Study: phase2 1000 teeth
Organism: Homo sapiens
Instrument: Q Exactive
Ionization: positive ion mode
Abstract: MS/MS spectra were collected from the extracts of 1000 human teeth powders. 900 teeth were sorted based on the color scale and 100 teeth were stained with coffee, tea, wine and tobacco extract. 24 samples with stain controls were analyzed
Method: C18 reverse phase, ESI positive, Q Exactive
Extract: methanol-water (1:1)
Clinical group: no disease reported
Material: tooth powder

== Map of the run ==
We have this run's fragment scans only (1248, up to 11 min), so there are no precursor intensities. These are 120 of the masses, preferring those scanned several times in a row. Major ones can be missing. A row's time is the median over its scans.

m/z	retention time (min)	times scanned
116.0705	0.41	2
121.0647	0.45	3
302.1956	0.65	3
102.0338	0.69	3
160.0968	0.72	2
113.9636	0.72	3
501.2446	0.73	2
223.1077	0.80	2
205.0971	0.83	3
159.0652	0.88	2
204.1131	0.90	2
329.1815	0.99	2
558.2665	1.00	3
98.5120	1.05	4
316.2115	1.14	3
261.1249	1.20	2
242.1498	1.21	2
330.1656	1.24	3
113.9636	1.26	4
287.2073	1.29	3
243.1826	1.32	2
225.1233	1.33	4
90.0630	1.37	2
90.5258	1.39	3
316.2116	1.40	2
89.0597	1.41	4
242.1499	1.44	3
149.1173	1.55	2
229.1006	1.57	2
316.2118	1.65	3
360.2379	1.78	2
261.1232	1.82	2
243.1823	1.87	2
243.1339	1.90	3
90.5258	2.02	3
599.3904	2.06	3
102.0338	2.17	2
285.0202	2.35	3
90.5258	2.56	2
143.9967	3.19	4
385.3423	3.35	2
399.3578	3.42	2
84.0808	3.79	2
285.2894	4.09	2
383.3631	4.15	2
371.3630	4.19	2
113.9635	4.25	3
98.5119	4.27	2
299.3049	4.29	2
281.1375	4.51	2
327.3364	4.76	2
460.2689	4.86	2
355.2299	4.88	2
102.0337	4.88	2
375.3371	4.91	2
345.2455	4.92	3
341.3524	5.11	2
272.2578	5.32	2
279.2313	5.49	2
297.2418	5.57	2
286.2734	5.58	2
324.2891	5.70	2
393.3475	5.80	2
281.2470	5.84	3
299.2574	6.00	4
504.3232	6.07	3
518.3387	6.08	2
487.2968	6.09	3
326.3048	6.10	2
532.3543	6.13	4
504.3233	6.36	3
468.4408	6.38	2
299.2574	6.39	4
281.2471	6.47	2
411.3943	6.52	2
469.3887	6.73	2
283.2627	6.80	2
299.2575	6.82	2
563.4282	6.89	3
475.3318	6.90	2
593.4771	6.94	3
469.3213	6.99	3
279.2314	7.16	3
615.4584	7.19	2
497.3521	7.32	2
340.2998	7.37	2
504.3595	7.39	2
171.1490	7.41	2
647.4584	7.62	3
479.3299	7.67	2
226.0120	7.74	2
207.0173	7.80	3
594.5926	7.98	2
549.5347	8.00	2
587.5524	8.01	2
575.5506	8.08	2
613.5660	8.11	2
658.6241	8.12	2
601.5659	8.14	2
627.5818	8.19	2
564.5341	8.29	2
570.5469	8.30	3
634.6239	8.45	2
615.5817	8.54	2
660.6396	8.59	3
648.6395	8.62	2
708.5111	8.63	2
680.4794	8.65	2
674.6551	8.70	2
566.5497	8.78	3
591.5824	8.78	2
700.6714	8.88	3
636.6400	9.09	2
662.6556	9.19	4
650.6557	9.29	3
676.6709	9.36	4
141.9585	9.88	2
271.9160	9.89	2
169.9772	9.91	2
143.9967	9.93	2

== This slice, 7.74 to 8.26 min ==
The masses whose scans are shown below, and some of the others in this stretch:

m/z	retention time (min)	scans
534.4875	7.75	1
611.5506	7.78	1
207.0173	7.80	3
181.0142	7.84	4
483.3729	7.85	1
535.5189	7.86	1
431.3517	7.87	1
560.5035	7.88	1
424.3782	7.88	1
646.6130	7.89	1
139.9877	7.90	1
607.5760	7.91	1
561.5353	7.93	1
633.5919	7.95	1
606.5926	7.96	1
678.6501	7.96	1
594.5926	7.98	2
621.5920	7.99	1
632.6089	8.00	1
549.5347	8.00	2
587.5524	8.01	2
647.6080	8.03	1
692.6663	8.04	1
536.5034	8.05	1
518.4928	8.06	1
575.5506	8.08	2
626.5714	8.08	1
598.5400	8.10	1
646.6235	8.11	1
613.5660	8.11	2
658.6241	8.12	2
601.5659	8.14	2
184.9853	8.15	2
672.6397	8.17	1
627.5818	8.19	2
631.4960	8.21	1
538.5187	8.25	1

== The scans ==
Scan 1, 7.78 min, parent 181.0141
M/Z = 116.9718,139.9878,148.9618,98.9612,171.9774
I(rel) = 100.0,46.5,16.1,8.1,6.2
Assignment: Likely inorganic or metal-containing ion. Estimated probability 0.80.

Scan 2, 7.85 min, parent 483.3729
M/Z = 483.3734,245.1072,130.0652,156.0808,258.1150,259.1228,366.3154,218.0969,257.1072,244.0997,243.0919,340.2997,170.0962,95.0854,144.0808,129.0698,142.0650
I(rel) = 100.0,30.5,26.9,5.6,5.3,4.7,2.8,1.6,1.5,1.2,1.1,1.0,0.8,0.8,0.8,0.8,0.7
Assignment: Tentative composition C34H47N2+. Estimated probability 0.65.
Assigned peaks:
m/z 130.0652 C9H8N+
m/z 156.0808 C11H10N+
m/z 218.0969 C16H12N+
m/z 245.1072 C17H13N2+
m/z 257.1072 C18H13N2+
m/z 258.1150 C18H14N2+•
m/z 259.1228 C18H15N2+
m/z 366.3154 C26H40N+
m/z 483.3734 C34H47N2+ precursor

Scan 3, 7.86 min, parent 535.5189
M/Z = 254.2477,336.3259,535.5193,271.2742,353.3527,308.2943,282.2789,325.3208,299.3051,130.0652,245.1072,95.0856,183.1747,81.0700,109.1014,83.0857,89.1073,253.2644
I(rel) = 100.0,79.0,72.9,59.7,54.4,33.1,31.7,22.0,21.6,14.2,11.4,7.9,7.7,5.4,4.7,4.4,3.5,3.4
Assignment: Likely formula C34H66N2O2 ([M+H]+, ion C34H67N2O2+). Estimated probability 0.84. Class: Fatty Acyls.
Possible structures for C34H66N2O2 [M+H]+ (probability):
CCCCCCCCC=CCCCCCCCC(=O)NCCCCNC(=O)CCCCCCCCCCC (in silico) (0.18)
not listed (0.82)
Assigned peaks:
m/z 81.0700 C6H9+
m/z 83.0857 C6H11+
m/z 95.0856 C7H11+
m/z 109.1014 C8H13+
m/z 130.0652 C9H8N+
m/z 183.1747 C12H23O+
m/z 254.2477 C16H32NO+
m/z 271.2742 C16H35N2O+
m/z 282.2789 C18H36NO+
m/z 299.3051 C18H39N2O+
m/z 308.2943 C20H38NO+
m/z 325.3208 C20H41N2O+
m/z 336.3259 C22H42NO+
m/z 353.3527 C22H45N2O+
m/z 535.5193 C34H67N2O2+ precursor

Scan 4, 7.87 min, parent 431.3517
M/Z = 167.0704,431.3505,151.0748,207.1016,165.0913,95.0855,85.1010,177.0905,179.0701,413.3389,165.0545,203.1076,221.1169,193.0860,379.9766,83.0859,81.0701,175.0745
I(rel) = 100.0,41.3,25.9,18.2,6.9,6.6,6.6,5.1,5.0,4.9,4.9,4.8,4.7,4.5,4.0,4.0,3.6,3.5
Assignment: The ion is C28H47O3+. Estimated probability 0.99.
Assigned peaks:
m/z 85.1010 C6H13+
m/z 95.0855 C7H11+
m/z 151.0748 C9H11O2+
m/z 165.0545 C9H9O3+
m/z 165.0913 C10H13O2+
m/z 167.0704 C9H11O3+
m/z 177.0905 C11H13O2+
m/z 179.0701 C10H11O3+
m/z 193.0860 C11H13O3+
m/z 203.1076 C13H15O2+
m/z 207.1016 C12H15O3+
m/z 221.1169 C13H17O3+
m/z 431.3505 C28H47O3+ precursor

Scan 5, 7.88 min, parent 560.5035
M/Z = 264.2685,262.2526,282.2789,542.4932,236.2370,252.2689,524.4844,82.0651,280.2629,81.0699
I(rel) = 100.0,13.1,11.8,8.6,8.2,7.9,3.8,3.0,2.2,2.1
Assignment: A weak lead: Cer 36:4;O2, C36H65NO3, [M+H]+. Estimated probability 0.54.
Assigned peaks:
m/z 236.2370 C16H30N+
m/z 252.2689 C17H34N+
m/z 262.2526 C18H32N+
m/z 264.2685 C18H34N+
m/z 282.2789 C18H36NO+
m/z 542.4932 C36H64NO2+

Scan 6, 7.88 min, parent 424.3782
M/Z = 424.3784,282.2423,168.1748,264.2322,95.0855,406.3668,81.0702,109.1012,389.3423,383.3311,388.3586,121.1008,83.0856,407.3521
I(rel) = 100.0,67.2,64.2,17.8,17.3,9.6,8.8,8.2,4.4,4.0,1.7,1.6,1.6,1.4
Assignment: The ion is C26H50NO3+. Estimated probability 0.99.
Assigned peaks:
m/z 81.0702 C6H9+
m/z 95.0855 C7H11+
m/z 109.1012 C8H13+
m/z 168.1748 C11H22N+
m/z 264.2322 C17H30NO+
m/z 282.2423 C17H32NO2+
m/z 389.3423 C26H45O2+
m/z 406.3668 C26H48NO2+
m/z 424.3784 C26H50NO3+ precursor

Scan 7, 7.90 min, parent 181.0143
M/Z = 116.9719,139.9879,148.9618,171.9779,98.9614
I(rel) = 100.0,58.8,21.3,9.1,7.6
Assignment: Likely inorganic or metal-containing ion. Estimated probability 0.80.

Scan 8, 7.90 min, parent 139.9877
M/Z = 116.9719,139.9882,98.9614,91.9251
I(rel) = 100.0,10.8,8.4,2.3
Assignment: Likely inorganic or metal-containing ion. Estimated probability 0.80.

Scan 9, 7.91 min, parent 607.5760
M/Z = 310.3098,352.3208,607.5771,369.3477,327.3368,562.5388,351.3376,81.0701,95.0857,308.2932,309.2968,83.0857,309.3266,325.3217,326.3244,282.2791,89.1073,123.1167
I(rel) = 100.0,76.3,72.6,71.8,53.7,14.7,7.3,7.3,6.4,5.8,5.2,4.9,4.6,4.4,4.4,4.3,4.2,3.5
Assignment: Tentative composition C38H75N2O3+. Estimated probability 0.78.
Assigned peaks:
m/z 81.0701 C6H9+
m/z 83.0857 C6H11+
m/z 89.1073 C4H13N2+
m/z 95.0857 C7H11+
m/z 282.2791 C18H36NO+
m/z 309.3266 C20H41N2+
m/z 310.3098 C20H40NO+
m/z 325.3217 C20H41N2O+
m/z 327.3368 C20H43N2O+
m/z 351.3376 C22H43N2O+
m/z 352.3208 C22H42NO2+
m/z 369.3477 C22H45N2O2+
m/z 607.5771 C38H75N2O3+ precursor

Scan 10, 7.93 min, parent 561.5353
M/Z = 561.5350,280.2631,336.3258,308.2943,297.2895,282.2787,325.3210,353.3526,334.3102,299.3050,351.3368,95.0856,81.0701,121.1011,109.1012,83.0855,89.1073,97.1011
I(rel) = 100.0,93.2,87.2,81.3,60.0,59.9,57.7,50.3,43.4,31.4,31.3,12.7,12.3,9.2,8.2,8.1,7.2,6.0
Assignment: Tentative composition C36H69N2O2+. Estimated probability 0.55.
Assigned peaks:
m/z 81.0701 C6H9+
m/z 83.0855 C6H11+
m/z 89.1073 C4H13N2+
m/z 95.0856 C7H11+
m/z 97.1011 C7H13+
m/z 109.1012 C8H13+
m/z 121.1011 C9H13+
m/z 280.2631 C18H34NO+
m/z 282.2787 C18H36NO+
m/z 297.2895 C18H37N2O+
m/z 299.3050 C18H39N2O+
m/z 308.2943 C20H38NO+
m/z 325.3210 C20H41N2O+
m/z 334.3102 C22H40NO+
m/z 336.3258 C22H42NO+
m/z 351.3368 C22H43N2O+
m/z 353.3526 C22H45N2O+
m/z 561.5350 C36H69N2O2+ precursor

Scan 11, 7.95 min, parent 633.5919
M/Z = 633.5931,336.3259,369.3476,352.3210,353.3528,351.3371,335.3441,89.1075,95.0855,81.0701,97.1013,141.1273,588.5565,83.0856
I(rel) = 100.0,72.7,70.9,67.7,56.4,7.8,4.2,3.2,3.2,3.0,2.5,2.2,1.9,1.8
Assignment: Tentative composition C40H77N2O3+. Estimated probability 0.58.
Assigned peaks:
m/z 81.0701 C6H9+
m/z 89.1075 C4H13N2+
m/z 95.0855 C7H11+
m/z 336.3259 C22H42NO+
m/z 351.3371 C22H43N2O+
m/z 352.3210 C22H42NO2+
m/z 353.3528 C22H45N2O+
m/z 369.3476 C22H45N2O2+
m/z 633.5931 C40H77N2O3+ precursor

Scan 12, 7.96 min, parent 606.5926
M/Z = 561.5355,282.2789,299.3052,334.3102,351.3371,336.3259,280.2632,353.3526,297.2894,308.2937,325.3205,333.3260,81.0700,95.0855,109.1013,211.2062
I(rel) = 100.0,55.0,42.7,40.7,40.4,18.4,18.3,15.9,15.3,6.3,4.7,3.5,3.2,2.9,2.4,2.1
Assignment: Tentative composition C38H76N3O2+. Another ion of the same compound would help confirm this. Estimated probability 0.57.
Assigned peaks:
m/z 280.2632 C18H34NO+
m/z 282.2789 C18H36NO+
m/z 297.2894 C18H37N2O+
m/z 299.3052 C18H39N2O+
m/z 308.2937 C20H38NO+
m/z 325.3205 C20H41N2O+
m/z 334.3102 C22H40NO+
m/z 336.3259 C22H42NO+
m/z 351.3371 C22H43N2O+
m/z 353.3526 C22H45N2O+
m/z 561.5355 C36H69N2O2+

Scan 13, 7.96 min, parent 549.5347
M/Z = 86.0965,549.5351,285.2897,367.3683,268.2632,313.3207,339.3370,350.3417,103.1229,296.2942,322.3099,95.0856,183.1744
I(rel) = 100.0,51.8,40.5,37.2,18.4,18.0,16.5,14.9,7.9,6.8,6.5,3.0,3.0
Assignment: Likely formula C35H68N2O2 ([M+H]+, ion C35H69N2O2+). Estimated probability 0.95. Class: Fatty Acyls.
Possible structures for C35H68N2O2 [M+H]+ (probability):
CCCCCCCCC=CCCCCCCCC(=O)NCCCCCNC(=O)CCCCCCCCCCC (in silico) (0.15)
not listed (0.85)
Assigned peaks:
m/z 86.0965 C5H12N+
m/z 103.1229 C5H15N2+
m/z 268.2632 C17H34NO+
m/z 285.2897 C17H37N2O+
m/z 296.2942 C19H38NO+
m/z 313.3207 C19H41N2O+
m/z 322.3099 C21H40NO+
m/z 339.3370 C21H43N2O+
m/z 350.3417 C23H44NO+
m/z 367.3683 C23H47N2O+
m/z 549.5351 C35H69N2O2+ precursor

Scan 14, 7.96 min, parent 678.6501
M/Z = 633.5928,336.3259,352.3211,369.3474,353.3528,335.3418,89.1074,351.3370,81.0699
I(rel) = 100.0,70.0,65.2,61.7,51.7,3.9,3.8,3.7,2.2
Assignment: Neutral losses: C2H7N to 633.5928. Formula candidates: C42H84N3O3+, score 0.63. Top candidate: [M+H]+ of C42H83N3O3. If C42H84N3O3+: peaks explained: 633.5928 C40H77N2O3+, 369.3474 C22H45N2O2+, 353.3528 C22H45N2O+, 352.3211 C22H42NO2+, 336.3259 C22H42NO+. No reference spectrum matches.

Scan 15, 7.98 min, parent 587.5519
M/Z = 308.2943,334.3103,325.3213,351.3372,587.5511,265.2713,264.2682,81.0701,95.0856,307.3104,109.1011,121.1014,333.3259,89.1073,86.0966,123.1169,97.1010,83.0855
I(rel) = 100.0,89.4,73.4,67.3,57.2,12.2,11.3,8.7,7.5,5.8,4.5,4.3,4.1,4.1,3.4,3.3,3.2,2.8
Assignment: Likely formula C38H70N2O2 ([M+H]+, ion C38H71N2O2+). Estimated probability 0.86.
Possible structures for C38H70N2O2 [M+H]+ (probability):
CCCCCC=CCC=CCCCCCCCC(=O)NCCCCNC(=O)CCCCCCCC=CCCCCCC (in silico) (0.13)
CCCCCC=CCC=CCCCCCCCC(=O)NCCNC(=O)CCCCCCCC=CCCCCCCCC (0.05)
not listed (0.82)
Assigned peaks:
m/z 81.0701 C6H9+
m/z 89.1073 C4H13N2+
m/z 95.0856 C7H11+
m/z 109.1011 C8H13+
m/z 121.1014 C9H13+
m/z 264.2682 C18H34N+
m/z 307.3104 C20H39N2+
m/z 308.2943 C20H38NO+
m/z 325.3213 C20H41N2O+
m/z 333.3259 C22H41N2+
m/z 334.3103 C22H40NO+
m/z 351.3372 C22H43N2O+
m/z 587.5511 C38H71N2O2+ precursor

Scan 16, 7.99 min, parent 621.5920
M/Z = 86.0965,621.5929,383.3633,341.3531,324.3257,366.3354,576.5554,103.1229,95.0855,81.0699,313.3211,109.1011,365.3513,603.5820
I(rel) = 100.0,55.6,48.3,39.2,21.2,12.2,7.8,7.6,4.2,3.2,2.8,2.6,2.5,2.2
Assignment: Formula C39H76N2O3 ([M+H]+), rings plus double bonds: 3. No structure assigned.
Assigned peaks:
m/z 86.0965 C5H12N+
m/z 95.0855 C7H11+
m/z 103.1229 C5H15N2+
m/z 324.3257 C21H42NO+
m/z 341.3531 C21H45N2O+
m/z 366.3354 C23H44NO2+
m/z 383.3633 C23H47N2O2+
m/z 621.5929 C39H77N2O3+ precursor

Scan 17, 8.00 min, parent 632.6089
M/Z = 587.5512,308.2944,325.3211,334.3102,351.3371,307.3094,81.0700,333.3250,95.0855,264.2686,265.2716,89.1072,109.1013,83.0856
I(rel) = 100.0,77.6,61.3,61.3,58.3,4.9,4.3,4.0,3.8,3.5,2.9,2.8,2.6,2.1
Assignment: Neutral losses: C2H7N to 587.5512. Formula candidates: C40H78N3O2+, score 0.37. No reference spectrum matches.

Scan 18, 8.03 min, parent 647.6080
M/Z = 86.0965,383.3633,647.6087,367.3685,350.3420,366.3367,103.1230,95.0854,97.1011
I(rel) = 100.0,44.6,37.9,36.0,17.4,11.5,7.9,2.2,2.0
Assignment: Tentative composition C41H79N2O3+. Estimated probability 0.54.
Assigned peaks:
m/z 86.0965 C5H12N+
m/z 103.1230 C5H15N2+
m/z 350.3420 C23H44NO+
m/z 366.3367 C23H44NO2+
m/z 367.3685 C23H47N2O+
m/z 383.3633 C23H47N2O2+
m/z 647.6087 C41H79N2O3+ precursor

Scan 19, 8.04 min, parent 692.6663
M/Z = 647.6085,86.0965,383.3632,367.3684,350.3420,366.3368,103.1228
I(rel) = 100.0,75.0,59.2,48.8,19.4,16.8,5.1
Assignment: Neutral losses: C2H7N to 647.6085. Fragments with one fitting formula: 103.1228 C5H15N2+, 86.0965 C5H12N+. Formula candidates: C43H86N3O3+, score 0.24. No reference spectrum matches.

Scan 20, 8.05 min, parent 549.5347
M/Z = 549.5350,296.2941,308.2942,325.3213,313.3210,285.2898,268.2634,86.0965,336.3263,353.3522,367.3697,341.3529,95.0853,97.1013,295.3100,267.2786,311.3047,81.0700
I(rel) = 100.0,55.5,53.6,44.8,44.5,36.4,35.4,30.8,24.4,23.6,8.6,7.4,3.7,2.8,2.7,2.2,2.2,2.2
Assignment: Tentative composition C35H69N2O2+. Estimated probability 0.71.
Assigned peaks:
m/z 86.0965 C5H12N+
m/z 95.0853 C7H11+
m/z 97.1013 C7H13+
m/z 268.2634 C17H34NO+
m/z 285.2898 C17H37N2O+
m/z 295.3100 C19H39N2+
m/z 296.2941 C19H38NO+
m/z 308.2942 C20H38NO+
m/z 313.3210 C19H41N2O+
m/z 325.3213 C20H41N2O+
m/z 336.3263 C22H42NO+
m/z 341.3529 C21H45N2O+
m/z 353.3522 C22H45N2O+
m/z 367.3697 C23H47N2O+
m/z 549.5350 C35H69N2O2+ precursor

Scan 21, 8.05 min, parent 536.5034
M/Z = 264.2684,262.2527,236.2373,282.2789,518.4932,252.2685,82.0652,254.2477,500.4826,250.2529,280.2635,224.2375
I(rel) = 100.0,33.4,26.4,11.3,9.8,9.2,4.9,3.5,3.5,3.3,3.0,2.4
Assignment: Fragments are those of a ceramide. Mass fits Cer 34:2;O2, C34H65NO3, as [M+H]+.
Assigned peaks:
m/z 82.0652 C5H8N+
m/z 236.2373 C16H30N+
m/z 252.2685 C17H34N+
m/z 262.2527 C18H32N+
m/z 264.2684 C18H34N+
m/z 282.2789 C18H36NO+
m/z 518.4932 C34H64NO2+

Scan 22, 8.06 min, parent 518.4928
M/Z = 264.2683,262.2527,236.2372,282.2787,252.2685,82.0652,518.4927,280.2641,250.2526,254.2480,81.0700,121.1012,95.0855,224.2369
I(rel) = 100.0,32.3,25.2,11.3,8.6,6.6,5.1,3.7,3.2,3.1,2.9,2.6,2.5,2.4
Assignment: Comes out with scan 21, and the two masses fit one molecule, C34H65NO3, as [M+H]+ there and [M+H-H2O]+ here. [M+H-H2O]+ of Cer 34:2;O2, C34H65NO3 (rule-based lipid annotation).
Assigned peaks:
m/z 82.0652 C5H8N+
m/z 236.2372 C16H30N+
m/z 252.2685 C17H34N+
m/z 262.2527 C18H32N+
m/z 264.2683 C18H34N+
m/z 282.2787 C18H36NO+
m/z 518.4927 C34H64NO2+ precursor

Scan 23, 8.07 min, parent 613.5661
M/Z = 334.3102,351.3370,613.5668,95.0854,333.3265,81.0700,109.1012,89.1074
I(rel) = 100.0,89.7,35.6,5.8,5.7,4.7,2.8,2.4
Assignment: Likely formula C40H72N2O2 ([M+H]+, ion C40H73N2O2+). Estimated probability 0.95.
Possible structures for C40H72N2O2 [M+H]+ (probability):
CCCCCC=CCC=CCCCCCCCC(=O)NCCCCNC(=O)CCCCCCCC=CCC=CCCCCC (0.46)
CCCCCC=CCC=CCCCCCCCC(=O)NCC(C)CNC(=O)CCCCCCCC=CCC=CCCCCC (0.29)
not listed (0.25)
Assigned peaks:
m/z 81.0700 C6H9+
m/z 95.0854 C7H11+
m/z 333.3265 C22H41N2+
m/z 334.3102 C22H40NO+
m/z 351.3370 C22H43N2O+
m/z 613.5668 C40H73N2O2+ precursor

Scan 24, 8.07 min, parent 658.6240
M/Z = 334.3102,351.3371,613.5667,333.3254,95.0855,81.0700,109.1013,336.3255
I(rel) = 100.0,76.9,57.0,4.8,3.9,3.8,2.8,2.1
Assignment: Tentative composition C42H80N3O2+. Estimated probability 0.70.
Assigned peaks:
m/z 333.3254 C22H41N2+
m/z 334.3102 C22H40NO+
m/z 351.3371 C22H43N2O+
m/z 613.5667 C40H73N2O2+

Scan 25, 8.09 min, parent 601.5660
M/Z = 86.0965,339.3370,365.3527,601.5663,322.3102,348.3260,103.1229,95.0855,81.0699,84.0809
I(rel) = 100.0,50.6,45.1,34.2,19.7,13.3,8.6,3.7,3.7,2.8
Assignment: Likely formula C39H72N2O2 ([M+H]+, ion C39H73N2O2+). Estimated probability 0.85. Class: Fatty Acyls.
Possible structures for C39H72N2O2 [M+H]+ (probability):
CCCCCC=CCC=CCCCCCCCC(=O)NCCCCCNC(=O)CCCCCCCC=CCCCCCC (in silico) (0.21)
not listed (0.79)
Assigned peaks:
m/z 86.0965 C5H12N+
m/z 103.1229 C5H15N2+
m/z 322.3102 C21H40NO+
m/z 339.3370 C21H43N2O+
m/z 348.3260 C23H42NO+
m/z 365.3527 C23H45N2O+
m/z 601.5663 C39H73N2O2+ precursor

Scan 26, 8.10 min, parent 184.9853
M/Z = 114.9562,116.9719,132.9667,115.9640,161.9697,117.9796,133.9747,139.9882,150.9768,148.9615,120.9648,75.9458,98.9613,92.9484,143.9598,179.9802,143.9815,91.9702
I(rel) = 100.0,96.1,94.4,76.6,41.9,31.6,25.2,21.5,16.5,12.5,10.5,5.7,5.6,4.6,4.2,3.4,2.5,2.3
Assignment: Likely inorganic or metal-containing ion. Estimated probability 0.80.

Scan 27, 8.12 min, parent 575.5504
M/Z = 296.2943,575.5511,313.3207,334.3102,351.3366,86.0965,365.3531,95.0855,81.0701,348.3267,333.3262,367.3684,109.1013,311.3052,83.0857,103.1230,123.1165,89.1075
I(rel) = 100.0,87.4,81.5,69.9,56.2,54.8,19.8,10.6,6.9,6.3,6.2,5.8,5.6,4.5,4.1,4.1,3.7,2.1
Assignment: Likely formula C37H70N2O2 ([M+H]+, ion C37H71N2O2+). This scan alone may not settle the call. Estimated probability 0.75.
Possible structures for C37H70N2O2 [M+H]+ (probability):
CCCCCC=CCC=CCCCCCCCC(=O)NCCCCCNC(=O)CCCCCCCCCCCCC (in silico) (0.14)
not listed (0.86)
Assigned peaks:
m/z 81.0701 C6H9+
m/z 83.0857 C6H11+
m/z 86.0965 C5H12N+
m/z 95.0855 C7H11+
m/z 103.1230 C5H15N2+
m/z 109.1013 C8H13+
m/z 296.2943 C19H38NO+
m/z 311.3052 C19H39N2O+
m/z 313.3207 C19H41N2O+
m/z 333.3262 C22H41N2+
m/z 334.3102 C22H40NO+
m/z 348.3267 C23H42NO+
m/z 351.3366 C22H43N2O+
m/z 365.3531 C23H45N2O+
m/z 367.3684 C23H47N2O+
m/z 575.5511 C37H71N2O2+ precursor

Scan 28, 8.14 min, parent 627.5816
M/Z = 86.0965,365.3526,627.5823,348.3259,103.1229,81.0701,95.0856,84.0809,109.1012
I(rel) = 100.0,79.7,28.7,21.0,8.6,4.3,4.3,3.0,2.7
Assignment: Likely formula C41H74N2O2 ([M+H]+, ion C41H75N2O2+). Estimated probability 0.94.
Possible structures for C41H74N2O2 [M+H]+ (probability):
CCCCCC=CCC=CCCCCCCCC(=O)NCCCCCNC(=O)CCCCCCCC=CCC=CCCCCC (in silico) (0.14)
not listed (0.86)
Assigned peaks:
m/z 81.0701 C6H9+
m/z 86.0965 C5H12N+
m/z 95.0856 C7H11+
m/z 103.1229 C5H15N2+
m/z 348.3259 C23H42NO+
m/z 365.3526 C23H45N2O+
m/z 627.5823 C41H75N2O2+ precursor

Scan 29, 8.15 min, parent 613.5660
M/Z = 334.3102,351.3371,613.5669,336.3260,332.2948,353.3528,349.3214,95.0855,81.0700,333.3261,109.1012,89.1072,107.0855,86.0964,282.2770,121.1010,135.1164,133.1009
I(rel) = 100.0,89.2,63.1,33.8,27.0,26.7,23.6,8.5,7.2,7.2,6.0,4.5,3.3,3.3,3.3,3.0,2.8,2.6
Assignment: Likely formula C40H72N2O2 ([M+H]+, ion C40H73N2O2+). Estimated probability 0.93.
Possible structures for C40H72N2O2 [M+H]+ (probability):
CCCCCC=CCC=CCCCCCCCC(=O)NCCCCNC(=O)CCCCCCCC=CCC=CCCCCC (0.46)
CCCCCC=CCC=CCCCCCCCC(=O)NCC(C)CNC(=O)CCCCCCCC=CCC=CCCCCC (0.29)
not listed (0.25)
Assigned peaks:
m/z 81.0700 C6H9+
m/z 89.1072 C4H13N2+
m/z 95.0855 C7H11+
m/z 109.1012 C8H13+
m/z 332.2948 C22H38NO+
m/z 333.3261 C22H41N2+
m/z 334.3102 C22H40NO+
m/z 336.3260 C22H42NO+
m/z 349.3214 C22H41N2O+
m/z 351.3371 C22H43N2O+
m/z 353.3528 C22H45N2O+
m/z 613.5669 C40H73N2O2+ precursor

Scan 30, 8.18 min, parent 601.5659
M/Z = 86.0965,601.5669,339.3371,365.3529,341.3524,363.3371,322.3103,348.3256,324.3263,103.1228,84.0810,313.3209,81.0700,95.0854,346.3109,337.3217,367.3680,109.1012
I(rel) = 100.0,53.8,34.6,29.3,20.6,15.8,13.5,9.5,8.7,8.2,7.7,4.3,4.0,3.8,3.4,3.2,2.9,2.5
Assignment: Likely formula C39H72N2O2 ([M+H]+, ion C39H73N2O2+). Estimated probability 0.83. Class: Fatty Acyls. This scan alone may not settle the call.
Possible structures for C39H72N2O2 [M+H]+ (probability):
CCCCCC=CCC=CCCCCCCCC(=O)NCCCCCNC(=O)CCCCCCCC=CCCCCCC (in silico) (0.17)
not listed (0.83)
Assigned peaks:
m/z 84.0810 C5H10N+
m/z 86.0965 C5H12N+
m/z 103.1228 C5H15N2+
m/z 313.3209 C19H41N2O+
m/z 322.3103 C21H40NO+
m/z 324.3263 C21H42NO+
m/z 339.3371 C21H43N2O+
m/z 341.3524 C21H45N2O+
m/z 348.3256 C23H42NO+
m/z 363.3371 C23H43N2O+
m/z 365.3529 C23H45N2O+
m/z 601.5669 C39H73N2O2+ precursor

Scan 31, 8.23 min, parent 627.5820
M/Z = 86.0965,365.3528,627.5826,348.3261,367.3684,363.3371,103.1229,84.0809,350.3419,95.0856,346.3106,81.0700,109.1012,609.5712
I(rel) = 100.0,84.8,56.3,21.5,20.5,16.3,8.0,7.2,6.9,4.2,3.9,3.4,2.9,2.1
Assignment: Likely formula C41H74N2O2 ([M+H]+, ion C41H75N2O2+). Estimated probability 0.94.
Possible structures for C41H74N2O2 [M+H]+ (probability):
CCCCCC=CCC=CCCCCCCCC(=O)NCCCCCNC(=O)CCCCCCCC=CCC=CCCCCC (in silico) (0.14)
not listed (0.86)
Assigned peaks:
m/z 84.0809 C5H10N+
m/z 86.0965 C5H12N+
m/z 95.0856 C7H11+
m/z 103.1229 C5H15N2+
m/z 348.3261 C23H42NO+
m/z 350.3419 C23H44NO+
m/z 363.3371 C23H43N2O+
m/z 365.3528 C23H45N2O+
m/z 367.3684 C23H47N2O+
m/z 627.5826 C41H75N2O2+ precursor

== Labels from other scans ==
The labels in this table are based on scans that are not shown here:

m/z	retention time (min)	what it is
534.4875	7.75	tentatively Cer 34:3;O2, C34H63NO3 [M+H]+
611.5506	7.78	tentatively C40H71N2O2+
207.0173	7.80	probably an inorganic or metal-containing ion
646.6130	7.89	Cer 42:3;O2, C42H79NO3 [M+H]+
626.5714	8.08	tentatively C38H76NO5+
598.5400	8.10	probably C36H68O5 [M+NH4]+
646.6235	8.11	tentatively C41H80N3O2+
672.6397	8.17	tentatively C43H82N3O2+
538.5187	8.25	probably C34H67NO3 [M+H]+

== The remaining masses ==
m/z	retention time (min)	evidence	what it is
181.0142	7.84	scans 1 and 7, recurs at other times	probably an inorganic or metal-containing ion (perhaps background, or a peak's tail)
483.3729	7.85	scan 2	tentatively C34H47N2+
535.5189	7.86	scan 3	probably C34H66N2O2 [M+H]+
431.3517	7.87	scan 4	C28H47O3+
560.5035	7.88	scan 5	tentatively Cer 36:4;O2, C36H65NO3 [M+H]+
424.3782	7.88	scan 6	C26H50NO3+
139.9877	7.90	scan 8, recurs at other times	probably an inorganic or metal-containing ion (perhaps background, or a peak's tail)
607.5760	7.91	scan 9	tentatively C38H75N2O3+
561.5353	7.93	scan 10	tentatively C36H69N2O2+
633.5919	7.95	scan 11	tentatively C40H77N2O3+
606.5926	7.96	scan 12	tentatively C38H76N3O2+
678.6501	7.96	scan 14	not assigned
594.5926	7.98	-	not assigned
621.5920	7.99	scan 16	probably C39H76N2O3 [M+H]+
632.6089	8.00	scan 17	not assigned
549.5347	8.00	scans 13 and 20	probably C35H68N2O2 [M+H]+
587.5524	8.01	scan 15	probably C38H70N2O2 [M+H]+
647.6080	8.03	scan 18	tentatively C41H79N2O3+
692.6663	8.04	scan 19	not assigned
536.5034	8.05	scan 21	Cer 34:2;O2, C34H65NO3 [M+H]+
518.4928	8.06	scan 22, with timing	probably [M+H-H2O]+ of the molecule that gives 536.5034 (Cer 34:2;O2)
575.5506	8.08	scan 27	probably C37H70N2O2 [M+H]+
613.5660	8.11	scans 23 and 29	probably C40H72N2O2 [M+H]+
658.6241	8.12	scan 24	tentatively C42H80N3O2+
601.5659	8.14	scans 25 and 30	probably C39H72N2O2 [M+H]+
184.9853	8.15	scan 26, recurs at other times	probably an inorganic or metal-containing ion (perhaps background, or a peak's tail)
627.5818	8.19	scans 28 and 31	probably C41H74N2O2 [M+H]+
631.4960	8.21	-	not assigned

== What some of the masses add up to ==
- At 8.05 min, 2 masses probably come from one molecule, Cer 34:2;O2 (C34H65NO3): 536.5034 [M+H]+ and 518.4928 [M+H-H2O]+.